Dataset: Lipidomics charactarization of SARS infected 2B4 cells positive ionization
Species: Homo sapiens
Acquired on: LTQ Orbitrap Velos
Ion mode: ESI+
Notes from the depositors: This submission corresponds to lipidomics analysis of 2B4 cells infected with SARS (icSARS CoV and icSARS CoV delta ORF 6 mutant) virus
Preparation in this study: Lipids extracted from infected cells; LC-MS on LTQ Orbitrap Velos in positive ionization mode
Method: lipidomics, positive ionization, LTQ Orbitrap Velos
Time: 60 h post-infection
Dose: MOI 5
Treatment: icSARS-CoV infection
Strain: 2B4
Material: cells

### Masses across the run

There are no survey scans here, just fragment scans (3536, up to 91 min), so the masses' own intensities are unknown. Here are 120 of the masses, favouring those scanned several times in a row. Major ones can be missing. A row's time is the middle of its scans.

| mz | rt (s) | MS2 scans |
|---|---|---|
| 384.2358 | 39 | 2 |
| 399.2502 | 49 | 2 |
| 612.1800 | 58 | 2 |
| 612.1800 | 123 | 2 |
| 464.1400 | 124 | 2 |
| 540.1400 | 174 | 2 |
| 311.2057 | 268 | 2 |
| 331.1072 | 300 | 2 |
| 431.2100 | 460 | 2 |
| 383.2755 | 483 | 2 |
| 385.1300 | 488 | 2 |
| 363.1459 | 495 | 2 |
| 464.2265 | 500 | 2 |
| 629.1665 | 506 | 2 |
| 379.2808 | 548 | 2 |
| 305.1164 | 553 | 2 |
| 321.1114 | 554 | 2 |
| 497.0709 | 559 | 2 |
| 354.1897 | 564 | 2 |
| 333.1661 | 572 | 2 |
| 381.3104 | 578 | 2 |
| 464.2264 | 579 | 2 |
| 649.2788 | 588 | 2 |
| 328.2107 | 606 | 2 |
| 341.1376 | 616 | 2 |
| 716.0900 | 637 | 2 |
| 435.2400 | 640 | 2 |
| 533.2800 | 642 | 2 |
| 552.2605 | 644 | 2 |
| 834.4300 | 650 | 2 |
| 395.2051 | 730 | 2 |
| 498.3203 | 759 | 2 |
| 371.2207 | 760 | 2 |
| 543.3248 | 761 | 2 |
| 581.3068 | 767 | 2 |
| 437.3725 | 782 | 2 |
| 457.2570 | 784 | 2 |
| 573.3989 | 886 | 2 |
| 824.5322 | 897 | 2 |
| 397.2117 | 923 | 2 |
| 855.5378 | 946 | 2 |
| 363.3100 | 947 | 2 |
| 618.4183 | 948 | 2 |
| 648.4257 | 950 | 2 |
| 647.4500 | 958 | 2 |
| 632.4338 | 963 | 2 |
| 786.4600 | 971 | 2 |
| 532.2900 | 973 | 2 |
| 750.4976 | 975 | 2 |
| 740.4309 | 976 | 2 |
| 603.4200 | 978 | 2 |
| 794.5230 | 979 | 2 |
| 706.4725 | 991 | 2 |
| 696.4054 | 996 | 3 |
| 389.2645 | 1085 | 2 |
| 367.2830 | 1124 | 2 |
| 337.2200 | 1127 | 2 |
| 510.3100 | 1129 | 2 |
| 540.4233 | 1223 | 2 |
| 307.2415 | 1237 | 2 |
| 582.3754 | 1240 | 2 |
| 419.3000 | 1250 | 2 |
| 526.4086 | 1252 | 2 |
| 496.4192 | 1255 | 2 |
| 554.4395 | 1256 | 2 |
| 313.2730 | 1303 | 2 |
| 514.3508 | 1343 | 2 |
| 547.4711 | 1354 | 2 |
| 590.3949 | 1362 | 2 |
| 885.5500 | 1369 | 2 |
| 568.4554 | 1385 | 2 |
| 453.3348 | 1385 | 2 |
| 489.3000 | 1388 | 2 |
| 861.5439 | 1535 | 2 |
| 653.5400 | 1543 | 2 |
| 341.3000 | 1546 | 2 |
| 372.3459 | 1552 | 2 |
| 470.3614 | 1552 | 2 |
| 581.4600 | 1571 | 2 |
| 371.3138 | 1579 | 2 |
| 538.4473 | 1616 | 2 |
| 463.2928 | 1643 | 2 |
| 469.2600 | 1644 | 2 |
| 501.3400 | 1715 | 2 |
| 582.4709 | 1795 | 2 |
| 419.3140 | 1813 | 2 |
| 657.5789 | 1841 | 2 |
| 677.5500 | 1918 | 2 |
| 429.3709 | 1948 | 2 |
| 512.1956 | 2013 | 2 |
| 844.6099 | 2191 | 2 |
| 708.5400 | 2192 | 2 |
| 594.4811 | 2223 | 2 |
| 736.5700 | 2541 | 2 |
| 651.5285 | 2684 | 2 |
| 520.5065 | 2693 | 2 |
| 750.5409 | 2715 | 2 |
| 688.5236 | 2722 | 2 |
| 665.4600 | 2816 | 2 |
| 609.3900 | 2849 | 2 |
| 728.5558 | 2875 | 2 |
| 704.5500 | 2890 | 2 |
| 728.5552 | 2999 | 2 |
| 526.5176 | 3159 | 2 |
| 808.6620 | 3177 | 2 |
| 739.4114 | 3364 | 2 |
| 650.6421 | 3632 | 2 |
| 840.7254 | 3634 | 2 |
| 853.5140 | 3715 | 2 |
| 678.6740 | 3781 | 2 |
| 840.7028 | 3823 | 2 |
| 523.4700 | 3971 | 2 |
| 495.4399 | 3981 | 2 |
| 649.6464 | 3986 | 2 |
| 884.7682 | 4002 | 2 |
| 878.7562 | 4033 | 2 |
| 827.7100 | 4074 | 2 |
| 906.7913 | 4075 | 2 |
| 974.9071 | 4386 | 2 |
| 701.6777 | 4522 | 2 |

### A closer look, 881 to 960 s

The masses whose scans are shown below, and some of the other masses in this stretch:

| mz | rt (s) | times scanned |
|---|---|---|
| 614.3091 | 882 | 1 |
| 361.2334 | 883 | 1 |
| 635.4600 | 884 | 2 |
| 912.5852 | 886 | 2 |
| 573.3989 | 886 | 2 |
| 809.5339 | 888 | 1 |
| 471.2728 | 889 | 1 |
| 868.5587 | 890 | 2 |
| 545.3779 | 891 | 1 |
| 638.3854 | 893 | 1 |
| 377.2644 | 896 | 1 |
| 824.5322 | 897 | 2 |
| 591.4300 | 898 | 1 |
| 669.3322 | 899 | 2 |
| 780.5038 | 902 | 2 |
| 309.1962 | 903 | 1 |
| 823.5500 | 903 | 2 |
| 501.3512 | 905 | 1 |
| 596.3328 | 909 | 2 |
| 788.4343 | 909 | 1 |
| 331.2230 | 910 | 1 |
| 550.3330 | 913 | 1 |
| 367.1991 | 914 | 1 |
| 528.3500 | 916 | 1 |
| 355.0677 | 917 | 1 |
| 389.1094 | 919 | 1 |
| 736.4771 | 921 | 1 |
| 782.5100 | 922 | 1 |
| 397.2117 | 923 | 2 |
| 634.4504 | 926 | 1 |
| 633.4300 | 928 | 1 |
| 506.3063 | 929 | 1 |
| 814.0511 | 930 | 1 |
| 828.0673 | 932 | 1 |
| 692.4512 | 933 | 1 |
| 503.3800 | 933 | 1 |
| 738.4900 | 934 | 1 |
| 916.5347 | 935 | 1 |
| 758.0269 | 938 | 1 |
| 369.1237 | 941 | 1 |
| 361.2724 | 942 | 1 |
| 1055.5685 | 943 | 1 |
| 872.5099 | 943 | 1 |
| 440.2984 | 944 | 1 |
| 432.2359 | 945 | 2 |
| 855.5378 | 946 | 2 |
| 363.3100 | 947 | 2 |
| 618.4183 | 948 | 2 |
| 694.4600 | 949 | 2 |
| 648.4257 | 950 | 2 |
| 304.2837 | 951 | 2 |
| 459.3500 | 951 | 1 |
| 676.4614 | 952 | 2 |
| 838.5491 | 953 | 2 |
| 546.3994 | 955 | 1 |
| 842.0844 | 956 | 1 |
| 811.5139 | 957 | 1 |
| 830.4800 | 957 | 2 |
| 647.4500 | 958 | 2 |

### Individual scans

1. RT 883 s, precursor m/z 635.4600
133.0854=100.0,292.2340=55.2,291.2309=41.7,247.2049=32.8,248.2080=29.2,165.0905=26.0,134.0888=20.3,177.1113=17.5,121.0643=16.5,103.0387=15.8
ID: Small ions: 103.0387 C4H7O3+. Candidate ion formulas, none certain: C36H63N2O7+, score 0.26. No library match.

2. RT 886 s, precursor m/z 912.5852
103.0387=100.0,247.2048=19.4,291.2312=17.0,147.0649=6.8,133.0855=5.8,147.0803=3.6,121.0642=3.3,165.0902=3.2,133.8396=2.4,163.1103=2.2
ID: Ion C45H86NO17+, likely [M+NH4]+ of C45H82O17; structure open.
Peak formulas, by exact mass: 291.2312 C19H31O2+; 247.2048 C17H27O+; 147.0649 C6H11O4+; 133.0855 C6H13O3+; 103.0387 C4H7O3+
Chance of each structure for C45H82O17 [M+NH4]+: CCCCCCCCCc1ccc(OCCOCCOCCOCCOCCOCCOCCOCCOCCOCCOCCOCCOCCOCCOCC(=O)O)cc1 (in silico), p=0.19; CCC(C)CCC(CC)c1ccc(OCCOCCOCCOCCOCCOCCOCCOCCOCCOCCOCCOCCOCCOCCOCC(=O)O)cc1, p=0.05; something else, p=0.76

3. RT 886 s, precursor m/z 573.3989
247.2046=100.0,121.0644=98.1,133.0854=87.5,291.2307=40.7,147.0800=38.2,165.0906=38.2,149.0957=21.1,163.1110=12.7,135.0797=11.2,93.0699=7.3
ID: Tentatively CCCCCCCCCc1ccc(OCCOCCOCCOCCOCCOCCOCCOCCO)cc1 (C31H56O9, [M+H]+).
Peak formulas, by exact mass: 291.2307 C19H31O2+; 247.2046 C17H27O+; 165.0906 C10H13O2+; 163.1110 C11H15O+; 149.0957 C10H13O+; 147.0800 C10H11O+; 135.0797 C9H11O+; 121.0644 C8H9O+; 93.0699 C7H9+
Chance of each structure for C31H56O9 [M+H]+: CCCCCCCCCc1ccc(OCCOCCOCCOCCOCCOCCOCCOCCO)cc1, p=0.53; CCCCCCC(C)(C)c1ccc(OCCOCCOCCOCCOCCOCCOCCOCCO)cc1, p=0.03; CCC(C)CCC(CC)c1ccc(OCCOCCOCCOCCOCCOCCOCCOCCO)cc1, p=0.03; something else, p=0.41

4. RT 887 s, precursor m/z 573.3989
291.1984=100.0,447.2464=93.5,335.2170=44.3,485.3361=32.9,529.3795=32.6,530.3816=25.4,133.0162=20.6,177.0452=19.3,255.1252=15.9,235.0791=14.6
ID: Tentative composition C31H57O9+. A better scan would help confirm this. Some main peaks are unassigned, so the spectrum may be mixed.

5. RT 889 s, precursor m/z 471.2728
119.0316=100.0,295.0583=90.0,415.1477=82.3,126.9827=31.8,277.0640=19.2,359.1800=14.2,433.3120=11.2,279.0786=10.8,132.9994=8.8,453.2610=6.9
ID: Tentative composition C28H39O6+. A better scan would help confirm this. Some main peaks are unassigned, so the spectrum may be mixed.

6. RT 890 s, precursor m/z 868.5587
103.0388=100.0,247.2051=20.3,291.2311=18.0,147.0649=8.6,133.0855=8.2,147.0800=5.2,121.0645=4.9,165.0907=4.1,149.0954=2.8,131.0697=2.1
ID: Likely CCCCCCCCCc1ccc(OCCOCCOCCOCCOCCOCCOCCOCCOCCOCCOCCOCCOCCOCC(=O)O)cc1 (C43H78O16, [M+NH4]+).
Peak formulas, by exact mass: 291.2311 C19H31O2+ (*CCOCCOc1ccc(CCCCCCCCC)cc1); 247.2051 C17H27O+ (*CCOc1ccc(CCCCCCCCC)cc1); 165.0907 C10H13O2+; 147.0800 C10H11O+; 147.0649 C6H11O4+ (*CCOCCOCC(=O)O); 133.0855 C6H13O3+; 121.0645 C8H9O+; 103.0388 C4H7O3+ (*CCOCC(=O)O)
Chance of each structure for C43H78O16 [M+NH4]+: CCCCCCCCCc1ccc(OCCOCCOCCOCCOCCOCCOCCOCCOCCOCCOCCOCCOCCOCC(=O)O)cc1, p=0.75; CCC(C)CCC(CC)c1ccc(OCCOCCOCCOCCOCCOCCOCCOCCOCCOCCOCCOCCOCCOCC(=O)O)cc1, p=0.05; something else, p=0.20

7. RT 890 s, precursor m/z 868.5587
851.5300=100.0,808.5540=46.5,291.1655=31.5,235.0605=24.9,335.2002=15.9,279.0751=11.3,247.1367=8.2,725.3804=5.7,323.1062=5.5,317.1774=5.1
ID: The ion is C43H82NO16+. A better scan would help confirm this.
Peak formulas, by exact mass: 851.5300 C43H79O16+; 335.2002 C23H27O2+; 323.1062 C23H15O2+; 235.0605 C12H11O5+

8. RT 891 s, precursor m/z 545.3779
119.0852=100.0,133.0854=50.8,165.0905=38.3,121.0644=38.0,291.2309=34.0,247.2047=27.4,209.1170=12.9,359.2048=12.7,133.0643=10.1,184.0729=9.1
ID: Ion C28H53N2O8+, likely [M+NH4]+ of C28H49NO8; structure open.
Peak formulas, by exact mass: 359.2048 C18H31O7+; 291.2309 C19H31O2+; 247.2047 C17H27O+; 209.1170 C12H17O3+; 165.0905 C10H13O2+; 133.0643 C9H9O+; 121.0644 C8H9O+; 119.0852 C9H11+
Chance of each structure for C28H49NO8 [M+NH4]+: CCCCCCCCCc1ccc(OCCOCCOCCOCCOCCOCCOC(N)=O)cc1 (in silico), p=0.16; something else, p=0.84

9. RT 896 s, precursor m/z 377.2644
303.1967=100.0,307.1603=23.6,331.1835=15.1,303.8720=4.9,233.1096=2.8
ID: Tentative composition C21H38NaO4+. A better scan would help confirm this. Some main peaks are unassigned, so the spectrum may be mixed.

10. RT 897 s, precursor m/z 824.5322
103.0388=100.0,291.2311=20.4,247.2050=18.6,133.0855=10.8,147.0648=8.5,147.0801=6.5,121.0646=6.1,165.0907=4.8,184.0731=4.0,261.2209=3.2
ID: Tentatively CCCCCCCCCc1ccc(OCCOCCOCCOCCOCCOCCOCCOCCOCCOCCOCCOCCOCC(=O)O)cc1 (C41H74O15, [M+NH4]+).
Peak formulas, by exact mass: 291.2311 C19H31O2+; 247.2050 C17H27O+; 165.0907 C10H13O2+; 147.0801 C10H11O+; 147.0648 C6H11O4+; 133.0855 C6H13O3+; 121.0646 C8H9O+; 103.0388 C4H7O3+
Chance of each structure for C41H74O15 [M+NH4]+: CCCCCCCCCc1ccc(OCCOCCOCCOCCOCCOCCOCCOCCOCCOCCOCCOCCOCC(=O)O)cc1, p=0.67; CCC(C)CCC(CC)c1ccc(OCCOCCOCCOCCOCCOCCOCCOCCOCCOCCOCCOCCOCC(=O)O)cc1, p=0.07; something else, p=0.26

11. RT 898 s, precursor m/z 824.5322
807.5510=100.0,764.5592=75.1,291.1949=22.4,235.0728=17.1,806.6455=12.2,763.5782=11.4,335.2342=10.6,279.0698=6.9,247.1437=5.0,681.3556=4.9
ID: The ion is C41H78NO15+. A better scan would help confirm this. Some main peaks are unassigned, so the spectrum may be mixed.

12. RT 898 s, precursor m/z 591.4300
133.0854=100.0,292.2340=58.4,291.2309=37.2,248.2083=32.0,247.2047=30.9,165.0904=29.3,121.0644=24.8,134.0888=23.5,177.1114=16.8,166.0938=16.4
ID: Candidate ion formulas, none certain: C29H59N4O8+, score 0.10. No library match.

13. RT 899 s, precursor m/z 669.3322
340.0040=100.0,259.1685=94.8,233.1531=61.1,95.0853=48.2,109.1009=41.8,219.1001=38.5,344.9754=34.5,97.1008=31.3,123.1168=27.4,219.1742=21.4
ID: Small ions: 123.1168 C9H15+, 109.1009 C8H13+, 97.1008 C7H13+, 95.0853 C7H11+. Candidate ion formulas, none certain: C34H50N2NaO10+, score 0.08. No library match.

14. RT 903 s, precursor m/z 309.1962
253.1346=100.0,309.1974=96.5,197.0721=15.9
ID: Ion C18H30O2P+, likely [M+H]+ of C18H29O2P; structure open. Likely class: Benzene and substituted derivatives.
Peak formulas, by exact mass: 309.1974 C18H30O2P+ (precursor); 253.1346 C14H22O2P+; 197.0721 C10H14O2P+
Chance of each structure for C18H29O2P [M+H]+: CC1(c2ccccc2P(C(C)(C)C)C(C)(C)C)OCCO1, p=0.39; something else, p=0.61

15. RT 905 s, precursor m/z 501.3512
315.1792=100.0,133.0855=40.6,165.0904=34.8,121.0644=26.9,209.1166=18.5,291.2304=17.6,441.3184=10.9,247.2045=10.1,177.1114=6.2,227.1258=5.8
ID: Candidate ion formulas, none certain: C26H49N2O7+, score 0.30. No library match.

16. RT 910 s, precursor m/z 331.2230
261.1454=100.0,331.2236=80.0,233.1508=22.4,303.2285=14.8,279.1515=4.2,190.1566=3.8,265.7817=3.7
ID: Losses from the precursor: CO to 303.2285. Candidate ion formulas, none certain: C19H32NaO3+, score 0.31. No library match.

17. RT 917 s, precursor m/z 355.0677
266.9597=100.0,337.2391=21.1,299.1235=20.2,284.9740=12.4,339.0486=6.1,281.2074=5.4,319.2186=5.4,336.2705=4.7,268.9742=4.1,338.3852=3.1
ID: Reads as siloxane background ion. A better scan would help confirm this.

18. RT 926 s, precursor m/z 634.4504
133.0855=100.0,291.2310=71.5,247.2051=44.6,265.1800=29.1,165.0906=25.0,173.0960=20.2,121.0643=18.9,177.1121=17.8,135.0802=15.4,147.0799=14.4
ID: Tentatively Nonoxynol-9, CCCCCCCCCc1ccc(OCCOCCOCCOCCOCCOCCOCCOCCOCCO)cc1 (C33H60O10, [M+NH4]+). Likely class: Phenol ethers.
Peak formulas, by exact mass: 291.2310 C19H31O2+; 265.1800 C16H25O3+; 247.2051 C17H27O+; 177.1121 C8H17O4+; 173.0960 C12H13O+; 165.0906 C10H13O2+; 147.0799 C10H11O+; 135.0802 C9H11O+; 133.0855 C6H13O3+; 121.0643 C8H9O+
Chance of each structure for C33H60O10 [M+NH4]+: Nonoxynol-9, CCCCCCCCCc1ccc(OCCOCCOCCOCCOCCOCCOCCOCCOCCO)cc1, p=0.64; CCC(C)CC(C)(CC)c1ccc(OCCOCCOCCOCCOCCOCCOCCOCCOCCO)cc1, p=0.06; CCC(C)CCC(CC)c1ccc(OCCOCCOCCOCCOCCOCCOCCOCCOCCO)cc1, p=0.05; CCCCCCC(C)(C)c1ccc(OCCOCCOCCOCCOCCOCCOCCOCCOCCO)cc1, p=0.04; something else, p=0.21

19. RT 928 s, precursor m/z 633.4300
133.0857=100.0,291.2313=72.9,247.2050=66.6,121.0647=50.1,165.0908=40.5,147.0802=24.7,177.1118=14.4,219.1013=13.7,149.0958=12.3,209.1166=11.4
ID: Tentative composition C32H61N2O10+.
Peak formulas, by exact mass: 291.2313 C19H31O2+; 247.2050 C17H27O+; 219.1013 C13H15O3+; 209.1166 C12H17O3+; 177.1118 C8H17O4+; 165.0908 C10H13O2+; 149.0958 C10H13O+; 147.0802 C10H11O+; 133.0857 C6H13O3+; 121.0647 C8H9O+
Chance of each structure for C32H57NO10 [M+NH4]+: CCCCCCCCCc1ccc(OCCOCCOCCOCCOCCOCCOCCOCCOC(N)=O)cc1 (in silico), p=0.18; something else, p=0.82

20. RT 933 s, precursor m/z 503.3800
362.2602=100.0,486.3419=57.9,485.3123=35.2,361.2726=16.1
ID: Tentative composition C30H51N2O4+. A better scan would help confirm this. Some main peaks are unassigned, so the spectrum may be mixed.

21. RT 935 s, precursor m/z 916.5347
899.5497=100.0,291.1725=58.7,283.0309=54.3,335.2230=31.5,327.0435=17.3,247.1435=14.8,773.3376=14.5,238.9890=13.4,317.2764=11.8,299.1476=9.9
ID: Tentative composition C50H78NO14+.
Peak formulas, by exact mass: 335.2230 C23H29NO+•; 299.1476 C15H23O6+; 291.1725 C21H23O+; 283.0309 C11H9NO8+•; 238.9890 C5H5NO10+•

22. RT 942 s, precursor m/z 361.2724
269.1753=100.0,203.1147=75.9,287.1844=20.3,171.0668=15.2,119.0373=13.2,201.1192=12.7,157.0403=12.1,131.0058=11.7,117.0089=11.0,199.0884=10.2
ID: The ion is C23H37O3+. A better scan would help confirm this. Some main peaks are unassigned, so the spectrum may be mixed.

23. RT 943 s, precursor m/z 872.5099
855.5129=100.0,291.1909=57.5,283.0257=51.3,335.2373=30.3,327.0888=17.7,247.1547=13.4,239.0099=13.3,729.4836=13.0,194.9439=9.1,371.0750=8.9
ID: Tentative composition C48H74NO13+.
Peak formulas, by exact mass: 855.5129 C48H73NO12+•; 371.0750 C19H15O8+; 335.2373 C24H31O+; 327.0888 C21H13NO3+•; 247.1547 C12H23O5+

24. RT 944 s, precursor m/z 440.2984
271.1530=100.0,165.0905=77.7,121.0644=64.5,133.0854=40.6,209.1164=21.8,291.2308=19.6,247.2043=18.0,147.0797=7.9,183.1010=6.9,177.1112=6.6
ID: Candidate ion formulas, none certain: C24H42NO6+, score 0.77. Assuming C24H42NO6+: assigned product ions: 291.2308 C19H31O2+, 271.1530 C14H23O5+, 247.2043 C17H27O+, 209.1164 C12H17O3+, 183.1010 C10H15O3+, 165.0905 C10H13O2+, 147.0797 C10H11O+, 121.0644 C8H9O+. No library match.

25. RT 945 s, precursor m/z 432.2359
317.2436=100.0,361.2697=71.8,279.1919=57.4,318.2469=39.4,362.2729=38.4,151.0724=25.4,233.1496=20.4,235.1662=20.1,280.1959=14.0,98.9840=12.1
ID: Tentative composition C24H34NO6+. A better scan would help confirm this. Some main peaks are unassigned, so the spectrum may be mixed.

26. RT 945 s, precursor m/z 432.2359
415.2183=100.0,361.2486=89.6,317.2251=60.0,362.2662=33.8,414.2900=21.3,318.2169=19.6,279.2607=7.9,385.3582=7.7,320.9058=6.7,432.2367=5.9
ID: Tentative composition C24H34NO6+. A better scan would help confirm this. Some main peaks are unassigned, so the spectrum may be mixed.

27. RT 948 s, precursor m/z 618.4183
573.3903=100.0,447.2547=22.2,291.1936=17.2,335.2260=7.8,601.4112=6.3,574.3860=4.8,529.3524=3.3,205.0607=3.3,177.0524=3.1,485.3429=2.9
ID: Tentative composition C32H60NO10+. A better scan would help confirm this.

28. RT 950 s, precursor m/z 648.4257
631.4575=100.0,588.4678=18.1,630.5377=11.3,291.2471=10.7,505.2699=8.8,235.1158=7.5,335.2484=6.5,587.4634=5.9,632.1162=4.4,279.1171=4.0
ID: The ion is C33H62NO11+. A better scan would help confirm this. Some main peaks are unassigned, so the spectrum may be mixed.

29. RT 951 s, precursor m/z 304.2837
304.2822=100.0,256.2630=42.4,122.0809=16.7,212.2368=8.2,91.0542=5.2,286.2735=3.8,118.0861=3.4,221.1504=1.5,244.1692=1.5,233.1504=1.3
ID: [M+H]+ of C17H37NO3; a weak lead is N,N-bis(2-hydroxyethyl)tridecan-1-amine oxide, CCCCCCCCCCCCC[N+]([O-])(CCO)CCO or something close to it. Likely class: Organonitrogen compounds.
Peak formulas, by exact mass: 304.2822 C17H38NO3+ (precursor); 286.2735 C17H36NO2+; 256.2630 C16H34NO+; 212.2368 C14H30N+; 122.0809 C4H12NO3+; 118.0861 C5H12NO2+; 91.0542 C7H7+
Chance of each structure for C17H37NO3 [M+H]+: N,N-bis(2-hydroxyethyl)tridecan-1-amine oxide, CCCCCCCCCCCCC[N+]([O-])(CCO)CCO, p=0.38; something else, p=0.62

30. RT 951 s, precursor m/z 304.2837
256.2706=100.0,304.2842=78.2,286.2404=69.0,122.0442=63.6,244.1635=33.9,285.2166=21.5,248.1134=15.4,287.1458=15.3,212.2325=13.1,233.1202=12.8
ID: The ion is C17H38NO3+. A better scan would help confirm this. Some main peaks are unassigned, so the spectrum may be mixed.

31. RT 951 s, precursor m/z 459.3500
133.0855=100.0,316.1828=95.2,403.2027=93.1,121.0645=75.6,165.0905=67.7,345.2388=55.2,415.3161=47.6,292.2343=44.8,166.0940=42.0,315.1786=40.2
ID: No confident formula. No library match.

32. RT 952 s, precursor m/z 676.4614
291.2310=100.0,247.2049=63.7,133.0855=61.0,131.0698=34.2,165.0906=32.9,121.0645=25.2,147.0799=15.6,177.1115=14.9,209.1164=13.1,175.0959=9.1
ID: [M+NH4]+ of C35H62O11; a weak lead is CCCCCCCCCc1ccc(OCCOCCOCCOCCOCCOCCOCCOCCOCCOCC=O)cc1 or something close to it. Likely class: Phenol ethers.
Peak formulas, by exact mass: 291.2310 C19H31O2+; 247.2049 C17H27O+; 209.1164 C12H17O3+; 177.1115 C8H17O4+; 175.0959 C8H15O4+; 165.0906 C10H13O2+; 147.0799 C10H11O+; 133.0855 C6H13O3+; 131.0698 C6H11O3+; 121.0645 C8H9O+

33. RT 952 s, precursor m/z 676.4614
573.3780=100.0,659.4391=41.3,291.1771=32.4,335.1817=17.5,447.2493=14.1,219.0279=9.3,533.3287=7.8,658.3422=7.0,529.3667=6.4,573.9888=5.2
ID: The ion is C35H66NO11+. A better scan would help confirm this.

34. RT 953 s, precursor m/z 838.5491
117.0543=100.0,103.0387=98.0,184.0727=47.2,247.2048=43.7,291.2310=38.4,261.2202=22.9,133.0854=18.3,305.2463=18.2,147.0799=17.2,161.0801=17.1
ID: Small ions: 117.0543 C5H9O3+, 103.0387 C4H7O3+. No confident formula. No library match.

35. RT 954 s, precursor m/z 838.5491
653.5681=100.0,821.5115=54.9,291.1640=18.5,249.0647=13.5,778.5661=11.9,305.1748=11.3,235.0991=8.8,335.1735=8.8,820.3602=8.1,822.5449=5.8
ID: [M+NH4]+ of C42H76O15; a weak lead is CCCCCCCCCc1ccc(OCCOCCOCCOCCOCCOCCOCCOCCOCCOCCOCCOCCOCC(=O)OC)cc1 or something close to it. A better scan would help confirm this.
Peak formulas, by exact mass: 653.5681 C40H77O6+; 305.1748 C18H25O4+
Chance of each structure for C42H76O15 [M+NH4]+: CCCCCCCCCc1ccc(OCCOCCOCCOCCOCCOCCOCCOCCOCCOCCOCCOCCOCC(=O)OC)cc1, p=0.28; CCCCCCCCCc1ccc(OCCOCCOCCOCCOCCOCCOCCOCCOCCOCCOCCOCCOCCC(=O)O)cc1, p=0.13; something else, p=0.59

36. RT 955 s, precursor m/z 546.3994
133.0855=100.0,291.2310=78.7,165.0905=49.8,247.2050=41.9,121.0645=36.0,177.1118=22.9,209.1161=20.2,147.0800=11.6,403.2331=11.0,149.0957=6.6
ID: [M+NH4]+ of C29H52O8; a weak lead is CCCCCCCCCc1ccc(OCCOCCOCCOCCOCCOCCOCCO)cc1 or something close to it.
Peak formulas, by exact mass: 403.2331 C20H35O8+; 291.2310 C19H31O2+; 247.2050 C17H27O+; 209.1161 C12H17O3+; 165.0905 C10H13O2+; 149.0957 C10H13O+; 147.0800 C10H11O+; 121.0645 C8H9O+
Chance of each structure for C29H52O8 [M+NH4]+: CCCCCCCCCc1ccc(OCCOCCOCCOCCOCCOCCOCCO)cc1, p=0.17; CCCCCCC(C)(C)c1ccc(OCCOCCOCCOCCOCCOCCOCCO)cc1, p=0.17; something else, p=0.66

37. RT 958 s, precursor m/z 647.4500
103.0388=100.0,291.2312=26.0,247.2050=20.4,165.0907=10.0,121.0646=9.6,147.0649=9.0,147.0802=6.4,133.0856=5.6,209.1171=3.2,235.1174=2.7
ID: Candidate ion formulas, none certain: C38H63O8+, score 0.83. Top candidate: [M+H]+ of C38H62O8. Assuming C38H63O8+: assigned product ions: 291.2312 C19H31O2+, 247.2050 C17H27O+, 165.0907 C10H13O2+, 147.0802 C10H11O+, 147.0649 C6H11O4+, 121.0646 C8H9O+, 103.0388 C4H7O3+. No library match.

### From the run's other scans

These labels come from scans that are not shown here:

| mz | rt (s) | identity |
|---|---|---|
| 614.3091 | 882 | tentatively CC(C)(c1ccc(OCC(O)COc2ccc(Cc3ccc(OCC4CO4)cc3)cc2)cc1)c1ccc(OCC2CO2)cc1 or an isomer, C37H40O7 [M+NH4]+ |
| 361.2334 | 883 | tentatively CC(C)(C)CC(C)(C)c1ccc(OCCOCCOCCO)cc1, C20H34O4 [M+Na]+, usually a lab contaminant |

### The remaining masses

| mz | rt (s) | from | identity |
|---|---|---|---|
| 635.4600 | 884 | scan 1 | unknown |
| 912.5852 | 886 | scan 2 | probably C45H82O17 [M+NH4]+ |
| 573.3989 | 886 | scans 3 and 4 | tentatively CCCCCCCCCc1ccc(OCCOCCOCCOCCOCCOCCOCCOCCO)cc1, C31H56O9 [M+H]+, usually a lab contaminant |
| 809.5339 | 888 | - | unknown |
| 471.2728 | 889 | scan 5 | tentatively C28H39O6+ (the spectrum may be mixed) |
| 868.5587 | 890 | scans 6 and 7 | likely CCCCCCCCCc1ccc(OCCOCCOCCOCCOCCOCCOCCOCCOCCOCCOCCOCCOCCOCC(=O)O)cc1, C43H78O16 [M+NH4]+, usually a lab contaminant |
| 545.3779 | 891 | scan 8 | probably C28H49NO8 [M+NH4]+ |
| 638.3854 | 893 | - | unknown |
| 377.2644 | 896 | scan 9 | tentatively C21H38NaO4+ (the spectrum may be mixed) |
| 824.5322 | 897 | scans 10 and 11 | tentatively CCCCCCCCCc1ccc(OCCOCCOCCOCCOCCOCCOCCOCCOCCOCCOCCOCCOCC(=O)O)cc1, C41H74O15 [M+NH4]+, usually a lab contaminant |
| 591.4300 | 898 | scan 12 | unknown |
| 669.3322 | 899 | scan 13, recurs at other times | unknown (perhaps background, or a peak's tail) |
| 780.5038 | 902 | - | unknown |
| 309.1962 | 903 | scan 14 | probably C18H29O2P [M+H]+ |
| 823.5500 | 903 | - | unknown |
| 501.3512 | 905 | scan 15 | unknown |
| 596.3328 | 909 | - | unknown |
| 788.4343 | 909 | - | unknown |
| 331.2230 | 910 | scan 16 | unknown |
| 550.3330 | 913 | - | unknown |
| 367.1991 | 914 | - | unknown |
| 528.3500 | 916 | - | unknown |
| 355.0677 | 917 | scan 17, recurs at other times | probably a siloxane background ion (perhaps background, or a peak's tail) |
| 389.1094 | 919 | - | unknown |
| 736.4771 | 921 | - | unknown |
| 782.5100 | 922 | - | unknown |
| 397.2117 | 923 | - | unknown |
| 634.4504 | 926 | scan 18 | tentatively Nonoxynol-9, C33H60O10 [M+NH4]+, usually a lab contaminant |
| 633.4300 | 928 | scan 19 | tentatively C32H61N2O10+ |
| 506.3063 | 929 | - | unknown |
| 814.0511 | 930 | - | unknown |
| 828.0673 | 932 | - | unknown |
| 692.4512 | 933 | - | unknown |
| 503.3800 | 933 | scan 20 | tentatively C30H51N2O4+ (the spectrum may be mixed) |
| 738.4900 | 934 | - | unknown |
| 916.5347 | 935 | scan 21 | tentatively C50H78NO14+ |
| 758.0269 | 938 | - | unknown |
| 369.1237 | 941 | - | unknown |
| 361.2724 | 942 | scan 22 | probably C23H37O3+ (the spectrum may be mixed) |
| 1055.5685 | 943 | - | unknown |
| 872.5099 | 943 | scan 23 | tentatively C48H74NO13+ |
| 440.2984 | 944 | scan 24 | unknown |
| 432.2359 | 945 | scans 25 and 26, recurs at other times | tentatively C24H34NO6+ (the spectrum may be mixed) (perhaps background, or a peak's tail) |
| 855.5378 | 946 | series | probably a PEG-type polymer or detergent, in a series 44.026 Da apart in neutral mass |
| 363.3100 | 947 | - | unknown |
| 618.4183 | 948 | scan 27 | tentatively C32H60NO10+, in a PEG-type series, so probably a contaminant |
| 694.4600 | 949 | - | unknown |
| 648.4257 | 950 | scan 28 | probably C33H62NO11+ (the spectrum may be mixed) |
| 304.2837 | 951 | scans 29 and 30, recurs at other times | tentatively N,N-bis(2-hydroxyethyl)tridecan-1-amine oxide or an isomer, C17H37NO3 [M+H]+, usually a lab contaminant (perhaps background, or a peak's tail) |
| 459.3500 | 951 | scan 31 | unknown |
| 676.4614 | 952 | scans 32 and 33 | tentatively CCCCCCCCCc1ccc(OCCOCCOCCOCCOCCOCCOCCOCCOCCOCC=O)cc1 or an isomer, C35H62O11 [M+NH4]+, usually a lab contaminant |
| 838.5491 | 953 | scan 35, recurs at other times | tentatively CCCCCCCCCc1ccc(OCCOCCOCCOCCOCCOCCOCCOCCOCCOCCOCCOCCOCC(=O)OC)cc1 or an isomer, C42H76O15 [M+NH4]+, usually a lab contaminant (perhaps background, or a peak's tail) |
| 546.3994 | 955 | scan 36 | tentatively CCCCCCCCCc1ccc(OCCOCCOCCOCCOCCOCCOCCO)cc1 or an isomer, C29H52O8 [M+NH4]+, usually a lab contaminant |
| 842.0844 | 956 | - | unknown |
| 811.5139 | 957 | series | probably a PEG-type polymer or detergent, in a series 44.026 Da apart in neutral mass |
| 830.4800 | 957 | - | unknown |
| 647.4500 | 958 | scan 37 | unknown |